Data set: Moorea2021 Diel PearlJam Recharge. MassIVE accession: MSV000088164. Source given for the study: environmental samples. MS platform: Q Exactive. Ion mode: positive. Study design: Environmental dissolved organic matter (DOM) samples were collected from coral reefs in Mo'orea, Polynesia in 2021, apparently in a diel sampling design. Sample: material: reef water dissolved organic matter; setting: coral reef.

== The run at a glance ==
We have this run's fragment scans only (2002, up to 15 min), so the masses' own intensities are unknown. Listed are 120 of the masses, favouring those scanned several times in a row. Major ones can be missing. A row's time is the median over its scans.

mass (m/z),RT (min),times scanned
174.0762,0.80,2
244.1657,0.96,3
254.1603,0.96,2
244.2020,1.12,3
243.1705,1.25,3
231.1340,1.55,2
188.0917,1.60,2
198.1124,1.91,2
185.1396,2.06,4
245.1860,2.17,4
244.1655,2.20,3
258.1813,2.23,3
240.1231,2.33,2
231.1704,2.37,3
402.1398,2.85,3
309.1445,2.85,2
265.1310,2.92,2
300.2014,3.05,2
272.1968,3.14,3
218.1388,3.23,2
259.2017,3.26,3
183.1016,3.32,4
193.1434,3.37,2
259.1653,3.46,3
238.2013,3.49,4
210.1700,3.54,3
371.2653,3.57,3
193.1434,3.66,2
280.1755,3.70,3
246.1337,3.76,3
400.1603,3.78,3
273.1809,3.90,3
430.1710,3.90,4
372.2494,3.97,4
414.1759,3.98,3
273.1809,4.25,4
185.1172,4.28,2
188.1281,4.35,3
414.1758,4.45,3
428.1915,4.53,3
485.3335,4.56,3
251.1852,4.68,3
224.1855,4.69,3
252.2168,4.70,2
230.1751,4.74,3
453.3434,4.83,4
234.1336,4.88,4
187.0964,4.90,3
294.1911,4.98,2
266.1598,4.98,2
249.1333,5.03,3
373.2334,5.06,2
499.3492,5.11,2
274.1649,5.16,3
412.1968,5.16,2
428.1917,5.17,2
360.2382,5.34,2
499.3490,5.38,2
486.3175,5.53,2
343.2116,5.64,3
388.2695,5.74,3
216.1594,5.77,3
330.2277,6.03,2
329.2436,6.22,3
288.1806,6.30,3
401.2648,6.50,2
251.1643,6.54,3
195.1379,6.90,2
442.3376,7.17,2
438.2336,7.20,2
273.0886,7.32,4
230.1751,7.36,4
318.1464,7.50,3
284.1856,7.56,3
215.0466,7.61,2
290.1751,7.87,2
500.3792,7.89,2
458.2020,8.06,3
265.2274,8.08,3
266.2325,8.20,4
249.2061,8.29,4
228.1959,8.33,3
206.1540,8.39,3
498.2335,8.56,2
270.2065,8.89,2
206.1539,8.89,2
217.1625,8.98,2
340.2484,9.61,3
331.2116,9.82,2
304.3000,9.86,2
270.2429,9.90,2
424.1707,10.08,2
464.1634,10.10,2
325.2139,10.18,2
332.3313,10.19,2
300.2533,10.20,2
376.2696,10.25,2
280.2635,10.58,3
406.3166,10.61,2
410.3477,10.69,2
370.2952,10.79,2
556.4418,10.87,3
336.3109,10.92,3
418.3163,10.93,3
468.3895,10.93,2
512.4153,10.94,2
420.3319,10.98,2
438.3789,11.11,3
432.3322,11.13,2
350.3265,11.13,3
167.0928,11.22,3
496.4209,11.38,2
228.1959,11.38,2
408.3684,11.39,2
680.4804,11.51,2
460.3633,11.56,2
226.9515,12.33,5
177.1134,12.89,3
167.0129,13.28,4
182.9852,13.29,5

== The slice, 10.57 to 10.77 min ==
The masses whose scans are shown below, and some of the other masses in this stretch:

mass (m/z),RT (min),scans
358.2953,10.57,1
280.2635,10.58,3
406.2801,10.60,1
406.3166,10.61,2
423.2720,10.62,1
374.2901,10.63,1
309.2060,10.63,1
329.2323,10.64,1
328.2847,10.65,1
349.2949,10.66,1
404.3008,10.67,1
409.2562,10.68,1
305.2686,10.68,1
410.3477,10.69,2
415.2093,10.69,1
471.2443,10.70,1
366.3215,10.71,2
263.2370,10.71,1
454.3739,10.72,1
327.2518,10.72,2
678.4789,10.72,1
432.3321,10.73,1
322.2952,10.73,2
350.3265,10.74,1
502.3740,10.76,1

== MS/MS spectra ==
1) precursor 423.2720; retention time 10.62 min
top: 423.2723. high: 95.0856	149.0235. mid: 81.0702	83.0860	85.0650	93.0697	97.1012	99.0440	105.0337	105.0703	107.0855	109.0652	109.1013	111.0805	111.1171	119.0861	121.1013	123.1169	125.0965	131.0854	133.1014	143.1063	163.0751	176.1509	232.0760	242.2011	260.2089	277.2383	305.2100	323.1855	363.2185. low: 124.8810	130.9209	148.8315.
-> By mass alone: 143.1063 C8H15O2+, 133.1014 C10H13+, 131.0854 C10H11+, 125.0965 C8H13O+, 123.1169 C9H15+, 121.1013 C9H13+, 119.0861 C9H11+, 111.1171 C8H15+, 111.0805 C7H11O+, 109.1013 C8H13+, 109.0652 C7H9O+, 107.0855 C8H11+, 105.0703 C8H9+, 99.0440 C5H7O2+, 97.1012 C7H13+, 95.0856 C7H11+, 93.0697 C7H9+, 85.0650 C5H9O+, 83.0860 C6H11+, 81.0702 C6H9+.

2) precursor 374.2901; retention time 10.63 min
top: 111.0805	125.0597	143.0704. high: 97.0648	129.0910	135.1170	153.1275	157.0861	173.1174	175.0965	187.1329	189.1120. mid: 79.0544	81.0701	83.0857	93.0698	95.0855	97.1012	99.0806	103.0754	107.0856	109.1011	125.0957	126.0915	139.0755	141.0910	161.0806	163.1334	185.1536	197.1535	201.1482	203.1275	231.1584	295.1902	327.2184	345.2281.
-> Ion C20H40NO5+, likely [M+NH4]+ of C20H36O5; structure open.
Assigned peaks:
231.1584 C12H23O4+
203.1275 C10H19O4+
201.1482 C11H21O3+
197.1535 C12H21O2+
189.1120 C9H17O4+
187.1329 C10H19O3+
185.1536 C11H21O2+
175.0965 C8H15O4+
173.1174 C9H17O3+
163.1334 C8H19O3+
161.0806 C7H13O4+
157.0861 C8H13O3+
153.1275 C10H17O+
143.0704 C7H11O3+
141.0910 C8H13O2+
139.0755 C8H11O2+
135.1170 C10H15+
129.0910 C7H13O2+
125.0957 C8H13O+
125.0597 C7H9O2+
111.0805 C7H11O+
109.1011 C8H13+
107.0856 C8H11+
103.0754 C5H11O2+
99.0806 C6H11O+
97.1012 C7H13+
97.0648 C6H9O+
95.0855 C7H11+
93.0698 C7H9+
83.0857 C6H11+
81.0701 C6H9+
79.0544 C6H7+

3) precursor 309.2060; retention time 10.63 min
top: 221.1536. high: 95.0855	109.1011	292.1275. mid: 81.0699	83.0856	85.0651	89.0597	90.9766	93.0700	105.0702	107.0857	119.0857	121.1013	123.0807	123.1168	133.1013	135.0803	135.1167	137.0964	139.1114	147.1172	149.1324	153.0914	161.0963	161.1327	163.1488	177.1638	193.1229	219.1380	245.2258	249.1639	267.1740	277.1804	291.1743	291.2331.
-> Tentative composition C18H29O4+.
Assigned peaks:
277.1804 C17H25O3+ (loss of CH4O)
221.1536 C14H21O2+ (loss of C4H8O2)
219.1380 C14H19O2+ (loss of C4H10O2)
193.1229 C12H17O2+
177.1638 C13H21+
163.1488 C12H19+
161.1327 C12H17+
161.0963 C11H13O+
153.0914 C9H13O2+
149.1324 C11H17+
147.1172 C11H15+
139.1114 C9H15O+
137.0964 C9H13O+
135.1167 C10H15+
135.0803 C9H11O+
133.1013 C10H13+
123.1168 C9H15+
123.0807 C8H11O+
121.1013 C9H13+
119.0857 C9H11+
109.1011 C8H13+
107.0857 C8H11+
105.0702 C8H9+
95.0855 C7H11+
93.0700 C7H9+
85.0651 C5H9O+
83.0856 C6H11+
81.0699 C6H9+

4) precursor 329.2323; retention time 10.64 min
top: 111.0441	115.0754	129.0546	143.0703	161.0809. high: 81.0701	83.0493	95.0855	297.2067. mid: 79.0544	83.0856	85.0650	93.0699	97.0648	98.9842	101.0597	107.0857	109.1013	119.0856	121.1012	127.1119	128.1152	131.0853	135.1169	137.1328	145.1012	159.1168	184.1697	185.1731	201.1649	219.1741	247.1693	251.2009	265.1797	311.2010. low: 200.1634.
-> Ion C18H33O5+, likely [M+H]+ of C18H32O5; structure open.
Assigned peaks:
297.2067 C17H29O4+ (loss of CH4O)
265.1797 C16H25O3+
251.2009 C16H27O2+ (loss of C2H6O3)
247.1693 C16H23O2+
219.1741 C15H23O+
201.1649 C15H21+
161.0809 C7H13O4+
159.1168 C12H15+
145.1012 C11H13+
143.0703 C7H11O3+
137.1328 C10H17+
135.1169 C10H15+
131.0853 C10H11+
129.0546 C6H9O3+
127.1119 C8H15O+
121.1012 C9H13+
119.0856 C9H11+
115.0754 C6H11O2+
111.0441 C6H7O2+
109.1013 C8H13+
107.0857 C8H11+
101.0597 C5H9O2+
97.0648 C6H9O+
95.0855 C7H11+
93.0699 C7H9+
85.0650 C5H9O+
83.0856 C6H11+
83.0493 C5H7O+
81.0701 C6H9+
79.0544 C6H7+

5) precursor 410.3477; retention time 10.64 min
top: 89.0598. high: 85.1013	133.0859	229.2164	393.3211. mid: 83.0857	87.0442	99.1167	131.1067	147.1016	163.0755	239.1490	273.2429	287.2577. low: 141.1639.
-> [M+NH4]+ of C21H44O6; a weak lead is 2-[2-[2-[2-(2-undecoxyethoxy)ethoxy]ethoxy]ethoxy]ethanol, CCCCCCCCCCCOCCOCCOCCOCCOCCO or something close to it. Class: Organooxygen compounds.
Assigned peaks:
393.3211 C21H45O6+ (loss of NH3)
239.1490 C10H23O6+
147.1016 C7H15O3+
131.1067 C7H15O2+
99.1167 C7H15+
87.0442 C4H7O2+
85.1013 C6H13+
83.0857 C6H11+

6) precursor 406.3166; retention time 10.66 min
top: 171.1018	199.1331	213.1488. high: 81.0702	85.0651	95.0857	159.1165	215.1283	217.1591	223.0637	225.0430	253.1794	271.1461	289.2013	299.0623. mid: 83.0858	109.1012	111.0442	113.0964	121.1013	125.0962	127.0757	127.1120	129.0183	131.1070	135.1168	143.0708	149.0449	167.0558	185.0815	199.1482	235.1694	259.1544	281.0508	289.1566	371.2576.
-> Ion C21H44NO6+, likely [M+NH4]+ of C21H40O6; structure open. This scan alone may not settle the call.
Chance of each structure for C21H40O6 [M+NH4]+:
CCCCOCCOCCOC(=O)CCCCCCCCCCCC(=O)O (in silico): 0.12
other: 0.88
Assigned peaks:
289.2013 C15H29O5+
217.1591 C15H21O+
215.1283 C11H19O4+
213.1488 C12H21O3+
199.1482 C15H19+
199.1331 C11H19O3+
185.0815 C9H13O4+
171.1018 C9H15O3+
167.0558 C5H11O6+
159.1165 C12H15+
149.0449 C5H9O5+
143.0708 C7H11O3+
135.1168 C10H15+
131.1070 C7H15O2+
129.0183 C5H5O4+
127.1120 C8H15O+
127.0757 C7H11O2+
125.0962 C8H13O+
121.1013 C9H13+
113.0964 C7H13O+
111.0442 C6H7O2+
109.1012 C8H13+
95.0857 C7H11+
85.0651 C5H9O+
83.0858 C6H11+
81.0702 C6H9+

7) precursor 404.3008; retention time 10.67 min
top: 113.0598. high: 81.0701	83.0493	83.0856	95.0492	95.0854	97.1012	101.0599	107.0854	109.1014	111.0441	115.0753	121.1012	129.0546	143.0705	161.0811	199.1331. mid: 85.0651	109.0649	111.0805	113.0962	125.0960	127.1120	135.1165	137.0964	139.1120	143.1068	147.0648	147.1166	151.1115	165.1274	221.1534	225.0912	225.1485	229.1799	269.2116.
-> Ion C21H42NO6+, likely [M+NH4]+ of C21H38O6; structure open.
Assigned peaks:
269.2116 C16H29O3+
229.1799 C13H25O3+
221.1534 C14H21O2+
199.1331 C11H19O3+
165.1274 C11H17O+
161.0811 C7H13O4+
151.1115 C10H15O+
147.1166 C11H15+
147.0648 C6H11O4+
143.1068 C8H15O2+
143.0705 C7H11O3+
139.1120 C9H15O+
137.0964 C9H13O+
135.1165 C10H15+
129.0546 C6H9O3+
127.1120 C8H15O+
125.0960 C8H13O+
121.1012 C9H13+
115.0753 C6H11O2+
113.0962 C7H13O+
113.0598 C6H9O2+
111.0805 C7H11O+
111.0441 C6H7O2+
109.1014 C8H13+
109.0649 C7H9O+
107.0854 C8H11+
101.0599 C5H9O2+
97.1012 C7H13+
95.0854 C7H11+
95.0492 C6H7O+
85.0651 C5H9O+
83.0856 C6H11+
83.0493 C5H7O+
81.0701 C6H9+

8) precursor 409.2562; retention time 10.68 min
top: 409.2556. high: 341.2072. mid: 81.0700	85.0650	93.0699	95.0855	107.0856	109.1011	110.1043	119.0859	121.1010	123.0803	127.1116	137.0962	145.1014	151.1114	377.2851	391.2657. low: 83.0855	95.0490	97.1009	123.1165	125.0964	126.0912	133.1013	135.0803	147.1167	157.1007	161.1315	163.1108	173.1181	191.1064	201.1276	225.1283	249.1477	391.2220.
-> Elutes with scan 7, and the two masses fit one molecule, C21H38O6, as [M+NH4]+ there and [M+Na]+ here. So this ion is probably C21H38NaO6+.
Assigned peaks:
409.2556 precursor
201.1276 C14H17O+
191.1064 C12H15O2+
173.1181 C9H17O3+
157.1007 C12H13+
151.1114 C10H15O+
147.1167 C11H15+
145.1014 C11H13+
137.0962 C9H13O+
135.0803 C9H11O+
133.1013 C10H13+
127.1116 C8H15O+
125.0964 C8H13O+
123.1165 C9H15+
123.0803 C8H11O+
121.1010 C9H13+
119.0859 C9H11+
109.1011 C8H13+
107.0856 C8H11+
97.1009 C7H13+
95.0855 C7H11+
95.0490 C6H7O+
93.0699 C7H9+
85.0650 C5H9O+
83.0855 C6H11+
81.0700 C6H9+

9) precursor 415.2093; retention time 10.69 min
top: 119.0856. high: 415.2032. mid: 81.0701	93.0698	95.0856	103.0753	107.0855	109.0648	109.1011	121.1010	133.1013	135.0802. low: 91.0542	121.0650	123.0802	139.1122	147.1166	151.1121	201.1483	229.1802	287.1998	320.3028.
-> Ion C22H32NaO6+, likely [M+Na]+ of C22H32O6; structure open.
Assigned peaks:
135.0802 C9H11O+
133.1013 C10H13+
121.1010 C9H13+
119.0856 C9H11+
109.1011 C8H13+
109.0648 C7H9O+
107.0855 C8H11+
103.0753 C5H11O2+
95.0856 C7H11+
93.0698 C7H9+
81.0701 C6H9+

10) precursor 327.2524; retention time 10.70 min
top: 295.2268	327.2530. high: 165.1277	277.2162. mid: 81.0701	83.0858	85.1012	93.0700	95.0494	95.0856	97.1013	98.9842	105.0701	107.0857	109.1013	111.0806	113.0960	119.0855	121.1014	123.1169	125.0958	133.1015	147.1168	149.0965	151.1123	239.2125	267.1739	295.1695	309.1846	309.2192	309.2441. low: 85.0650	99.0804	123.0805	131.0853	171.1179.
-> Ion C19H35O4+, likely [M+H]+ of C19H34O4; structure open. Class: Fatty Acyls.
Chance of each structure for C19H34O4 [M+H]+:
methyl 9,12-dioxooctadecanoate, CCCCCCC(=O)CCC(=O)CCCCCCCC(=O)OC: 0.22
methyl 8,11-dioxooctadecanoate, CCCCCCCC(=O)CCC(=O)CCCCCCC(=O)OC: 0.03
other: 0.75
Assigned peaks:
327.2530 precursor
295.2268 C18H31O3+ (loss of CH4O)
277.2162 C18H29O2+
165.1277 C11H17O+
151.1123 C10H15O+
149.0965 C10H13O+
147.1168 C11H15+
133.1015 C10H13+
125.0958 C8H13O+
123.1169 C9H15+
121.1014 C9H13+
119.0855 C9H11+
113.0960 C7H13O+
111.0806 C7H11O+
109.1013 C8H13+
107.0857 C8H11+
105.0701 C8H9+
97.1013 C7H13+
95.0856 C7H11+
95.0494 C6H7O+
93.0700 C7H9+
85.1012 C6H13+
83.0858 C6H11+
81.0701 C6H9+

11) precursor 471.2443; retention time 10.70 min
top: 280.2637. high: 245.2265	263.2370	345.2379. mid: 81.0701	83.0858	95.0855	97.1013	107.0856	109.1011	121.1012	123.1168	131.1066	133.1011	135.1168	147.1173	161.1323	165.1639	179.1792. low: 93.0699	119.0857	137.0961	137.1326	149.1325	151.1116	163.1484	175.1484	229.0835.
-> Ranked ion formulas (unconfirmed): C21H35N4O8+ 0.17. By mass alone: 165.1639 C12H21+, 161.1323 C12H17+, 147.1173 C11H15+, 135.1168 C10H15+, 133.1011 C10H13+, 123.1168 C9H15+, 121.1012 C9H13+, 109.1011 C8H13+, 97.1013 C7H13+, 95.0855 C7H11+, 83.0858 C6H11+, 81.0701 C6H9+.

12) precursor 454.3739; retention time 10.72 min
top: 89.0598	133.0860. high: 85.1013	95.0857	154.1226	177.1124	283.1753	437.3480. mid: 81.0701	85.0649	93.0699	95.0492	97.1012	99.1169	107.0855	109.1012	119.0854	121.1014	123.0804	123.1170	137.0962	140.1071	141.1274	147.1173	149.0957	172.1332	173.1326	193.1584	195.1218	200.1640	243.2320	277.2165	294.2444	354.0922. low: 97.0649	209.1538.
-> [M+NH4]+ of C23H48O7; a weak lead is CCCCCCCCCCCOCCOCCOCCOCCOCCOCCO or something close to it. Class: Organooxygen compounds.
Assigned peaks:
437.3480 C23H49O7+ (loss of NH3)
283.1753 C12H27O7+
243.2320 C15H31O2+
200.1640 C11H22NO2+
193.1584 C13H21O+
177.1124 C8H17O4+
173.1326 C13H17+
172.1332 C9H18NO2+
154.1226 C9H16NO+
149.0957 C10H13O+
147.1173 C11H15+
141.1274 C9H17O+
137.0962 C9H13O+
133.0860 C6H13O3+
123.1170 C9H15+
123.0804 C8H11O+
121.1014 C9H13+
119.0854 C9H11+
109.1012 C8H13+
107.0855 C8H11+
99.1169 C7H15+
97.1012 C7H13+
95.0857 C7H11+
95.0492 C6H7O+
93.0699 C7H9+
89.0598 C4H9O2+
85.1013 C6H13+
85.0649 C5H9O+
81.0701 C6H9+

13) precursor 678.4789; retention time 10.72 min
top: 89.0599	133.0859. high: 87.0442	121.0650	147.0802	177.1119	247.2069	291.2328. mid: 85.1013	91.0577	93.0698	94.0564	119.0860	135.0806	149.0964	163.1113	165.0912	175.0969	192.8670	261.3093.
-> [M+NH4]+ of C35H64O11; a weak lead is CCCCCCCCCc1ccc(OCCOCCOCCOCCOCCOCCOCCOCCOCCOCCO)cc1 or something close to it.
Chance of each structure for C35H64O11 [M+NH4]+:
CCCCCCCCCc1ccc(OCCOCCOCCOCCOCCOCCOCCOCCOCCOCCO)cc1: 0.18
CCCCCCC(C)(C)c1ccc(OCCOCCOCCOCCOCCOCCOCCOCCOCCOCCO)cc1: 0.14
CC(C)CC(C)CC(C)c1ccc(OCCOCCOCCOCCOCCOCCOCCOCCOCCOCCO)cc1: 0.06
other: 0.62
Assigned peaks:
291.2328 C19H31O2+
177.1119 C8H17O4+
175.0969 C8H15O4+
165.0912 C10H13O2+
163.1113 C11H15O+
149.0964 C10H13O+
147.0802 C10H11O+
135.0806 C9H11O+
133.0859 C6H13O3+
121.0650 C8H9O+
119.0860 C9H11+
93.0698 C7H9+
89.0599 C4H9O2+
87.0442 C4H7O2+
85.1013 C6H13+

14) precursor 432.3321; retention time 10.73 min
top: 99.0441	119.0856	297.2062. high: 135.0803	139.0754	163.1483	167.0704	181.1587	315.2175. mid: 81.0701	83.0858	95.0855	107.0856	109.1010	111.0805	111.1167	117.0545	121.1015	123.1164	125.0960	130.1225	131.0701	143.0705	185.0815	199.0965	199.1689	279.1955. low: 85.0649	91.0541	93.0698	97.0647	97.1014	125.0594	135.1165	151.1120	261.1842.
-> Tentative composition C23H46NO6+. This ion alone may not settle the call.
Assigned peaks:
315.2175 C17H31O5+
199.1689 C12H23O2+
199.0965 C10H15O4+
185.0815 C9H13O4+
181.1587 C12H21O+
167.0704 C9H11O3+
163.1483 C12H19+
143.0705 C7H11O3+
139.0754 C8H11O2+
135.0803 C9H11O+
131.0701 C6H11O3+
130.1225 C7H16NO+
125.0960 C8H13O+
123.1164 C9H15+
121.1015 C9H13+
119.0856 C9H11+
117.0545 C5H9O3+
111.1167 C8H15+
111.0805 C7H11O+
109.1010 C8H13+
107.0856 C8H11+
99.0441 C5H7O2+
95.0855 C7H11+
83.0858 C6H11+
81.0701 C6H9+

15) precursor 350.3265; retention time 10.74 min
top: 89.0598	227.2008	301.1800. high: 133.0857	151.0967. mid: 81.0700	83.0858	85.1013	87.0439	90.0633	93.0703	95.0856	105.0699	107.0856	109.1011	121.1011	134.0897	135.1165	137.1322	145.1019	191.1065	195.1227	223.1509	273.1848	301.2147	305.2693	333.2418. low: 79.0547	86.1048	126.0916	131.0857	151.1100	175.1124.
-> Ion C19H44NO4+, likely [M+NH4]+ of C19H40O4; structure open. Much of the strong signal is not assigned to this ion.

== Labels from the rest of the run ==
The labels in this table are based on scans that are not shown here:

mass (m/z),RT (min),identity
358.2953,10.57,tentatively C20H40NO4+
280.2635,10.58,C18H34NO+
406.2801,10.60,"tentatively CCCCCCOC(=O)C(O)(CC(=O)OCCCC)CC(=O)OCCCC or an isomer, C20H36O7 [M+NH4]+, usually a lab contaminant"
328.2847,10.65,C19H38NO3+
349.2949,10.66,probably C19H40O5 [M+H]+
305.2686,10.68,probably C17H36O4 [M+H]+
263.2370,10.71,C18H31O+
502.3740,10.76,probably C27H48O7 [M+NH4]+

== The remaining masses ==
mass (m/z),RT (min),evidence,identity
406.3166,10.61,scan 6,probably C21H40O6 [M+NH4]+
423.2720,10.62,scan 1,no label
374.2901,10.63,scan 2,probably C20H36O5 [M+NH4]+
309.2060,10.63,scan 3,tentatively C18H29O4+
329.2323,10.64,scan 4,probably C18H32O5 [M+H]+
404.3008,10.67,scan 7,probably C21H38O6 [M+NH4]+
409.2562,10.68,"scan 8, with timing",probably [M+Na]+ of the molecule that gives 404.3008 (C21H38O6)
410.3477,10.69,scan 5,"tentatively 2-[2-[2-[2-(2-undecoxyethoxy)ethoxy]ethoxy]ethoxy]ethanol or an isomer, C21H44O6 [M+NH4]+, usually a lab contaminant"
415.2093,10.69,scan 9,probably C22H32O6 [M+Na]+
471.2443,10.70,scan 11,no label
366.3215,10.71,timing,probably [M+NH4]+ of the molecule that gives 349.2949 (C19H40O5)
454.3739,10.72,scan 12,"tentatively CCCCCCCCCCCOCCOCCOCCOCCOCCOCCO or an isomer, C23H48O7 [M+NH4]+, usually a lab contaminant"
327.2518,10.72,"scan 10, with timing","probably C19H34O4 [M+H]+, though it may just be [M+Na]+ of the molecule that gives 305.2686 (C17H36O4)"
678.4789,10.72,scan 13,"tentatively CCCCCCCCCc1ccc(OCCOCCOCCOCCOCCOCCOCCOCCOCCOCCO)cc1 or an isomer, C35H64O11 [M+NH4]+, usually a lab contaminant"
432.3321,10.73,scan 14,tentatively C23H46NO6+
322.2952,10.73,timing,probably [M+NH4]+ of the molecule that gives 305.2686 (C17H36O4)
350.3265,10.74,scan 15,"probably C19H40O4 [M+NH4]+ (the spectrum may be mixed), in a PEG-type series, so probably a contaminant"

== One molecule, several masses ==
- At 10.66 min, 2 masses probably come from one molecule, C19H40O5: 349.2949 [M+H]+ and 366.3215 [M+NH4]+.
- At 10.67 min, 2 masses probably come from one molecule, C21H38O6: 404.3008 [M+NH4]+ and 409.2562 [M+Na]+.
- At 10.68 min, 2 masses probably come from one molecule, C17H36O4: 305.2686 [M+H]+ and 322.2952 [M+NH4]+.